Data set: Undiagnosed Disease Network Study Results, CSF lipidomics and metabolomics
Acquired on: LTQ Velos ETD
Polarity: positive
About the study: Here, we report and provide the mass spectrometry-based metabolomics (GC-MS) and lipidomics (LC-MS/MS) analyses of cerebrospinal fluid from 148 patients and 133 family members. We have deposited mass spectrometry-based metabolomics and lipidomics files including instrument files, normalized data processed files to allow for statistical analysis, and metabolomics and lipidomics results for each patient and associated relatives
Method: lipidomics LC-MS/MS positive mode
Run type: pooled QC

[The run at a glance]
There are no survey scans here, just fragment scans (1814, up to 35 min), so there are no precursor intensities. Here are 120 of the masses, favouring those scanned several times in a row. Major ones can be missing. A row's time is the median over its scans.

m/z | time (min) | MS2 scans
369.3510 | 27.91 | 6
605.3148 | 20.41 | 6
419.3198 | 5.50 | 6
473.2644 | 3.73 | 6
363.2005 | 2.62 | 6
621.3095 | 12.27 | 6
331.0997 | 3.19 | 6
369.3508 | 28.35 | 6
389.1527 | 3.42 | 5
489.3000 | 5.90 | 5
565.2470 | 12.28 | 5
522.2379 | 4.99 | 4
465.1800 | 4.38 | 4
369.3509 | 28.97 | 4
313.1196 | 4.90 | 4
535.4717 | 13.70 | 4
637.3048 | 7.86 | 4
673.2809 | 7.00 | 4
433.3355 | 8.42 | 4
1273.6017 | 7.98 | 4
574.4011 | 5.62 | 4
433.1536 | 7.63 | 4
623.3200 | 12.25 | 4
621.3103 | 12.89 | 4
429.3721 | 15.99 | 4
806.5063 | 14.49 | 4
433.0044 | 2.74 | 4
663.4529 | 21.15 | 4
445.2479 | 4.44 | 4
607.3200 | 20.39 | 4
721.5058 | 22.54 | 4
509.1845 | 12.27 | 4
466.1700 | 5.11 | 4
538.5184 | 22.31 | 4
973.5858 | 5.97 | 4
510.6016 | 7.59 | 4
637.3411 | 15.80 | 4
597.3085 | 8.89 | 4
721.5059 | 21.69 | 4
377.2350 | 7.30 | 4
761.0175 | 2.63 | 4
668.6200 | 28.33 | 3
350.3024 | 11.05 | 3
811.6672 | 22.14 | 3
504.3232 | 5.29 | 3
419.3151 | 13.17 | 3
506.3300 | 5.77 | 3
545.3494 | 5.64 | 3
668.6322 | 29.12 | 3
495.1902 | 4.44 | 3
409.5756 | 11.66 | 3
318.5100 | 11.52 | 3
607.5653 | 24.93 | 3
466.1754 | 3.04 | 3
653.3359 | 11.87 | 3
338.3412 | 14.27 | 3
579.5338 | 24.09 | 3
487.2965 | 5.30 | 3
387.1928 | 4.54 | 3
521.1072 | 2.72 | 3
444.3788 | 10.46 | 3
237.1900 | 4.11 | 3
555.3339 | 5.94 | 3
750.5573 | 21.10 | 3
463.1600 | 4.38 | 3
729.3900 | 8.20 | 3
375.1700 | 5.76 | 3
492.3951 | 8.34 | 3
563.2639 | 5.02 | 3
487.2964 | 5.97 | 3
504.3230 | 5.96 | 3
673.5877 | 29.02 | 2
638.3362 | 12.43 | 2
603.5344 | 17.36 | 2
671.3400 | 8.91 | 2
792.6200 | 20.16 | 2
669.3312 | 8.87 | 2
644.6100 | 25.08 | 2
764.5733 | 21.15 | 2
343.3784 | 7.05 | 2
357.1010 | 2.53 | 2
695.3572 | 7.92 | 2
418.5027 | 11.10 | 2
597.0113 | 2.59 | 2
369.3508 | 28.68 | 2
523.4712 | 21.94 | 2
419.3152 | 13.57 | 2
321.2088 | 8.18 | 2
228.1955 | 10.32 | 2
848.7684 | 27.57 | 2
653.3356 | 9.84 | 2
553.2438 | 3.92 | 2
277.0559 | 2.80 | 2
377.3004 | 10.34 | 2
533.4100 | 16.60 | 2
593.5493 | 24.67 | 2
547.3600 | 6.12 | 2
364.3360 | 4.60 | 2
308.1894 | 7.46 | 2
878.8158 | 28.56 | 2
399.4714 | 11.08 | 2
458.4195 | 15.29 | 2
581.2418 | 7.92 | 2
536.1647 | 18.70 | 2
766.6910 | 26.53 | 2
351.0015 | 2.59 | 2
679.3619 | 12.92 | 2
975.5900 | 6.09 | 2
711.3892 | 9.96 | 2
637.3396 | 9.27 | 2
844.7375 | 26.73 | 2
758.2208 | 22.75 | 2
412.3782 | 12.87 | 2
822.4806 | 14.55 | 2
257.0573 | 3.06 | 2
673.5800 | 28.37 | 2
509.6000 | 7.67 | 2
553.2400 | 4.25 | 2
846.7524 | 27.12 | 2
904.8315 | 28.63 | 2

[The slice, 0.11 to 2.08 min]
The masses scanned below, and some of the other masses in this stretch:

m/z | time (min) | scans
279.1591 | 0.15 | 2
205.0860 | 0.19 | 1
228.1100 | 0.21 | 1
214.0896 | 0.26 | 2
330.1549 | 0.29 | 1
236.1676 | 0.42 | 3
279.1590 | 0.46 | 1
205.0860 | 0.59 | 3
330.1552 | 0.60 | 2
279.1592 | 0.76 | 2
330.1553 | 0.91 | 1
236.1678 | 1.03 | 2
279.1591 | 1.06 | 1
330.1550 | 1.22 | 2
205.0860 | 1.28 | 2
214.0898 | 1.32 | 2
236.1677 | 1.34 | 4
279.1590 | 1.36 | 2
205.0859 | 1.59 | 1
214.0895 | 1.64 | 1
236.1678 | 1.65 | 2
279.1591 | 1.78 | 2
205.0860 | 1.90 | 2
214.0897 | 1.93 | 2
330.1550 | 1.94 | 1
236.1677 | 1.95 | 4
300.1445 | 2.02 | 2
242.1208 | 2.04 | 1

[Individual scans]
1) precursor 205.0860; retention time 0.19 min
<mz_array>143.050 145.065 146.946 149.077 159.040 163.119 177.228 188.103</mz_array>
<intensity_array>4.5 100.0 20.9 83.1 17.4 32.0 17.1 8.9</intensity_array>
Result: Tentative composition C12H13O3+. This scan alone may not settle the call. Much of the strong signal is not assigned to this ion.

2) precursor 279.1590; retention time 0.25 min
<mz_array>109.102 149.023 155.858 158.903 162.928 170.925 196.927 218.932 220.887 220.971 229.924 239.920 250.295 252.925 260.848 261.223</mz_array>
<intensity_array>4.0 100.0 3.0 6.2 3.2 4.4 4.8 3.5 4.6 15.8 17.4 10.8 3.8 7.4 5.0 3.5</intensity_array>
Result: Likely formula C16H22O4 ([M+H]+, ion C16H23O4+). (p = 0.80). Likely class: Benzene and substituted derivatives. This scan alone may not settle the call.
Peaks: 149.023 = C8H5O3+

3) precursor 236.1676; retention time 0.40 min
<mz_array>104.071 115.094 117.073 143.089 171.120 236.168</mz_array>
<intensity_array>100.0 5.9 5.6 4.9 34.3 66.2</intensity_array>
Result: Tentative formulas, best first: C11H26NO2S+, score 0.90. If right, neutral C11H25NO2S, [M+H]+. Assuming C11H26NO2S+: fragments: 171.120 C10H19S+, 143.089 C8H15S+, 117.073 C6H13S+, 104.071 C4H10NO2+.

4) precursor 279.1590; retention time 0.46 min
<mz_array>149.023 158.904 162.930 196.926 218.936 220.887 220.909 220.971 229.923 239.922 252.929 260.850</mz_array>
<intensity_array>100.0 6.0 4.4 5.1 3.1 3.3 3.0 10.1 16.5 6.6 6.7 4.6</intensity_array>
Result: Likely formula C16H22O4 ([M+H]+, ion C16H23O4+). (p = 0.75). Likely class: Benzene and substituted derivatives. This scan alone may not settle the call.
Peaks: 149.023 = C8H5O3+

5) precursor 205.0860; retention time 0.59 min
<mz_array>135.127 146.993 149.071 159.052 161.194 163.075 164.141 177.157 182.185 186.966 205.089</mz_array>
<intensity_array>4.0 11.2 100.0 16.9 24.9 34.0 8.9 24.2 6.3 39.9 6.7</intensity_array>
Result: The ion is C12H13O3+. Possibly formed in the source. Much of the strong signal is not assigned to this ion.

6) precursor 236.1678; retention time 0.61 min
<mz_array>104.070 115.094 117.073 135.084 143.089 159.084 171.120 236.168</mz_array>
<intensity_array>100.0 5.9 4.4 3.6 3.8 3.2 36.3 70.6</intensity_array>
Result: Tentative formulas, best first: C11H26NO2S+, score 0.81. If right, neutral C11H25NO2S, [M+H]+. Assuming C11H26NO2S+: fragments: 171.120 C10H19S+, 117.073 C6H13S+, 104.070 C4H10NO2+.

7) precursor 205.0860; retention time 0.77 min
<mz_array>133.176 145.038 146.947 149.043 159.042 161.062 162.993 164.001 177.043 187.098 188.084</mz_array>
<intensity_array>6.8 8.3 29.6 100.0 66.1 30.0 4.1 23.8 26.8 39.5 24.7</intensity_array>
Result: Tentative composition C12H13O3+. This scan alone may not settle the call. Much of the strong signal is not assigned to this ion.

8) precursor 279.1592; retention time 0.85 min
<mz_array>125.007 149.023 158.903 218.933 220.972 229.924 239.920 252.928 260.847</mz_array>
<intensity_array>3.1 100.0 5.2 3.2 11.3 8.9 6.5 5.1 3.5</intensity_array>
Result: Likely formula C16H22O4 ([M+H]+, ion C16H23O4+). This scan alone may not settle the call. (p = 0.84).
Peaks: 149.023 = C8H5O3+

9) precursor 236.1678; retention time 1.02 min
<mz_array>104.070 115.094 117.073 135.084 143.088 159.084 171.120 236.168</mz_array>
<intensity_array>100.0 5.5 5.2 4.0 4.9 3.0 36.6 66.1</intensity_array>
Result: Tentative formulas, best first: C11H26NO2S+, score 0.81. If right, neutral C11H25NO2S, [M+H]+. Assuming C11H26NO2S+: fragments: 171.120 C10H19S+, 143.088 C8H15S+, 135.084 C6H15OS+, 117.073 C6H13S+, 104.070 C4H10NO2+.

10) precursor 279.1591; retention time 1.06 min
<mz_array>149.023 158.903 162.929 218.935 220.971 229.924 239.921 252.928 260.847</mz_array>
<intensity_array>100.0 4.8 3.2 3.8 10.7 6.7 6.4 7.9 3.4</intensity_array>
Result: Likely formula C16H22O4 ([M+H]+, ion C16H23O4+). This scan alone may not settle the call. (p = 0.84).
Peaks: 149.023 = C8H5O3+

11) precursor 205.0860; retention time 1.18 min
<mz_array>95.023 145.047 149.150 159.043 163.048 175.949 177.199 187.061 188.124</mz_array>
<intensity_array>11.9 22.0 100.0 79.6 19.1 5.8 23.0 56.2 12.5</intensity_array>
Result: Tentative composition C12H13O3+. This scan alone may not settle the call. Much of the strong signal is not assigned to this ion.

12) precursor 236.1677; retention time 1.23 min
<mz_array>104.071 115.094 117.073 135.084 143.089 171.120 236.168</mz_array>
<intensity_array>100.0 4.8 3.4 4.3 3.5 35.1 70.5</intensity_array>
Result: Tentative formulas, best first: C11H26NO2S+, score 0.84. If right, neutral C11H25NO2S, [M+H]+. Assuming C11H26NO2S+: assigned product ions: 171.120 C10H19S+, 135.084 C6H15OS+, 104.071 C4H10NO2+.

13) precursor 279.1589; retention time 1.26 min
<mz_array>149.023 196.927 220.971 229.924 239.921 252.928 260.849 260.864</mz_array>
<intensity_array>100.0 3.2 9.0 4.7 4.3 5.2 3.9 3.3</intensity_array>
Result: Likely formula C16H22O4 ([M+H]+, ion C16H23O4+). (p = 0.84). Likely class: Benzene and substituted derivatives. This scan alone may not settle the call.
Peaks: 149.023 = C8H5O3+

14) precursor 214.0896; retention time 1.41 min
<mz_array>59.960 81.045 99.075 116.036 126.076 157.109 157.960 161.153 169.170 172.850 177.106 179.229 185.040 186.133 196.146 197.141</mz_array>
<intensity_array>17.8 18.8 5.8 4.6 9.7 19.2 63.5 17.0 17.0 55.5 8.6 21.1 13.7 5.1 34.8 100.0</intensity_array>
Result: Unknown.

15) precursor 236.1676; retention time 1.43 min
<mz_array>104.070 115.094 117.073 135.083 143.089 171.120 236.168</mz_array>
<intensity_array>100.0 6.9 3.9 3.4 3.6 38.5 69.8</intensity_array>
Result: Tentative formulas, best first: C11H26NO2S+, score 0.89. If right, neutral C11H25NO2S, [M+H]+. Assuming C11H26NO2S+: assigned product ions: 171.120 C10H19S+, 104.070 C4H10NO2+.

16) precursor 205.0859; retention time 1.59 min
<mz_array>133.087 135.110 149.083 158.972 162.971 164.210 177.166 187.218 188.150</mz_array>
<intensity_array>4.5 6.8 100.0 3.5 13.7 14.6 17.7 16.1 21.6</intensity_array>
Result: Tentative composition C12H13O3+. This scan alone may not settle the call. Much of the strong signal is not assigned to this ion.

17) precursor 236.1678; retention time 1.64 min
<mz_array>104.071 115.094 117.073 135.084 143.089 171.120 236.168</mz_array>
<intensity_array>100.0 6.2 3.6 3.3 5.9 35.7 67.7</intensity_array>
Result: Tentative formulas, best first: C11H26NO2S+, score 0.76. If right, neutral C11H25NO2S, [M+H]+. Assuming C11H26NO2S+: fragment formulas: 171.120 C10H19S+, 143.089 C8H15S+, 104.071 C4H10NO2+.

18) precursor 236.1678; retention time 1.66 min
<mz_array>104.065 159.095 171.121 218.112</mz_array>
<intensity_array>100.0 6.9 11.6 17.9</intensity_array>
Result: Tentative formulas, best first: C11H26NO2S+, score 0.09.

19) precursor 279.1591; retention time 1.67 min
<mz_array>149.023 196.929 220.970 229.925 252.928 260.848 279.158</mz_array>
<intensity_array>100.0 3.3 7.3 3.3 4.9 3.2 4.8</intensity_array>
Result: Likely formula C16H22O4 ([M+H]+, ion C16H23O4+). (p = 0.90). Likely class: Benzene and substituted derivatives. This scan alone may not settle the call.
Peaks: 279.158 = C16H23O4+ precursor; 149.023 = C8H5O3+
Possible structures for C16H22O4 [M+H]+ (probability): Dibutyl phthalate, CCCCOC(=O)c1ccccc1C(=O)OCCCC (0.29); Diisobutyl phthalate, CC(C)COC(=O)c1ccccc1C(=O)OCC(C)C (0.09); MEHP, CCCCC(CC)COC(=O)c1ccccc1C(=O)O (0.06); Octyl hydrogen phthalate, CCCCCCCCOC(=O)c1ccccc1C(=O)O (0.04); other (0.52)

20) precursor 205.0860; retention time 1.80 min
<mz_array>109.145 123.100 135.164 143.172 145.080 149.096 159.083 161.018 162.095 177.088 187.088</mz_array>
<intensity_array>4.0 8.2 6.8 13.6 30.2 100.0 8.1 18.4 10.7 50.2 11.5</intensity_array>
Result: Tentative composition C12H13O3+. This scan alone may not settle the call.

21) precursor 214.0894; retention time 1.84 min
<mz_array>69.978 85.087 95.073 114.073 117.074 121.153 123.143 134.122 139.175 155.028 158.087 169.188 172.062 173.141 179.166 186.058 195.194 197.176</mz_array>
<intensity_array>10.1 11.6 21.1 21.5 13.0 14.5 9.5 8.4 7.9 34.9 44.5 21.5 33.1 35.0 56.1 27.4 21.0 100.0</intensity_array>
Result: Tentative composition C10H16NO2S+. This scan alone may not settle the call. Much of the strong signal is not assigned to this ion.

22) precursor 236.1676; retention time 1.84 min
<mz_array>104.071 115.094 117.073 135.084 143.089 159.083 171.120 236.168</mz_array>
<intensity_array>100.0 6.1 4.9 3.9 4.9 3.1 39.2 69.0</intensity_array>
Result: Tentative formulas, best first: C11H26NO2S+, score 0.88. If right, neutral C11H25NO2S, [M+H]+. Assuming C11H26NO2S+: fragments: 171.120 C10H19S+, 143.089 C8H15S+, 117.073 C6H13S+, 104.071 C4H10NO2+.

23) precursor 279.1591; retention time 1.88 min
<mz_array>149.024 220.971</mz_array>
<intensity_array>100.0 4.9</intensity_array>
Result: Likely formula C16H22O4 ([M+H]+, ion C16H23O4+). (p = 0.94). Likely class: Benzene and substituted derivatives.
Peaks: 149.024 = C8H5O3+

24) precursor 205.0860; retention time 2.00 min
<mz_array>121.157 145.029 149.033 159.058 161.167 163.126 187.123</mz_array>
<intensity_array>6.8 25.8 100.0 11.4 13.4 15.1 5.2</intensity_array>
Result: Tentative composition C12H13O3+. This scan alone may not settle the call. Much of the strong signal is not assigned to this ion.

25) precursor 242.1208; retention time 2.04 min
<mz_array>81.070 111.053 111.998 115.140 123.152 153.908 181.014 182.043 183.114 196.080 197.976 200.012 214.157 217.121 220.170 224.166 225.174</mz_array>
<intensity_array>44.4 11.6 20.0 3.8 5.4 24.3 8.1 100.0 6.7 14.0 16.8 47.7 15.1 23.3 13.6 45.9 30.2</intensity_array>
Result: Tentative composition C12H20NO2S+. This scan alone may not settle the call. Much of the strong signal is not assigned to this ion.

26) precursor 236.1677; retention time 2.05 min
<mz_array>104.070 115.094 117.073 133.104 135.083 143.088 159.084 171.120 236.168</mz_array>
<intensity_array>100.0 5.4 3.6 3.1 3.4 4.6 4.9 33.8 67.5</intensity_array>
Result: Tentative formulas, best first: C11H26NO2S+, score 0.86. If right, neutral C11H25NO2S, [M+H]+. Assuming C11H26NO2S+: assigned ions: 171.120 C10H19S+, 159.084 C8H15OS+, 143.088 C8H15S+, 104.070 C4H10NO2+.

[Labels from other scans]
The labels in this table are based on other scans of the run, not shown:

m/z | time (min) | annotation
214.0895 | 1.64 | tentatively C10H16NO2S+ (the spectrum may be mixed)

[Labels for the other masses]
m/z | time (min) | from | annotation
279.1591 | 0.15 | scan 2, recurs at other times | probably C16H22O4 [M+H]+ (perhaps background, or a peak's tail)
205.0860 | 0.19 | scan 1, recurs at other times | tentatively C12H13O3+ (the spectrum may be mixed) (perhaps background, or a peak's tail)
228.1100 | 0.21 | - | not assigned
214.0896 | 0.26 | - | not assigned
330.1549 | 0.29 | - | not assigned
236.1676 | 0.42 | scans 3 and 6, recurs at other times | not assigned (perhaps background, or a peak's tail)
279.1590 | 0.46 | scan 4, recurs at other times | probably C16H22O4 [M+H]+ (perhaps background, or a peak's tail)
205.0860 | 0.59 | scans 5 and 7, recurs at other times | probably C12H13O3+ (the spectrum may be mixed) (perhaps background, or a peak's tail)
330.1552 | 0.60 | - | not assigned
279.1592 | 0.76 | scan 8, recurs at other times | probably C16H22O4 [M+H]+ (perhaps background, or a peak's tail)
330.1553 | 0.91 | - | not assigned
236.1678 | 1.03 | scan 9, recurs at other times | not assigned (perhaps background, or a peak's tail)
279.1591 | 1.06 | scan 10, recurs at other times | probably C16H22O4 [M+H]+ (perhaps background, or a peak's tail)
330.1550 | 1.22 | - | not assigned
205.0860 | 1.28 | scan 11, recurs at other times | tentatively C12H13O3+ (the spectrum may be mixed) (perhaps background, or a peak's tail)
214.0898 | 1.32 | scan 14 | not assigned
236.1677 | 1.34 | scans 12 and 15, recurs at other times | not assigned (perhaps background, or a peak's tail)
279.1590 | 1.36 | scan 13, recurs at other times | probably C16H22O4 [M+H]+ (perhaps background, or a peak's tail)
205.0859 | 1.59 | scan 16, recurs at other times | tentatively C12H13O3+ (the spectrum may be mixed) (perhaps background, or a peak's tail)
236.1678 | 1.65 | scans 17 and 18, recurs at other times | not assigned (perhaps background, or a peak's tail)
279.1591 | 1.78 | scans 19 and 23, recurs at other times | probably C16H22O4 [M+H]+ (perhaps background, or a peak's tail)
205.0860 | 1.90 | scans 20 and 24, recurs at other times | tentatively C12H13O3+ (perhaps background, or a peak's tail)
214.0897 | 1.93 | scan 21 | tentatively C10H16NO2S+ (the spectrum may be mixed)
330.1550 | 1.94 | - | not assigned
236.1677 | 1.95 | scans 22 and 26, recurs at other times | not assigned (perhaps background, or a peak's tail)
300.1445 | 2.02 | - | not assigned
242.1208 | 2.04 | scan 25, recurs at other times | tentatively C12H20NO2S+ (the spectrum may be mixed) (perhaps background, or a peak's tail)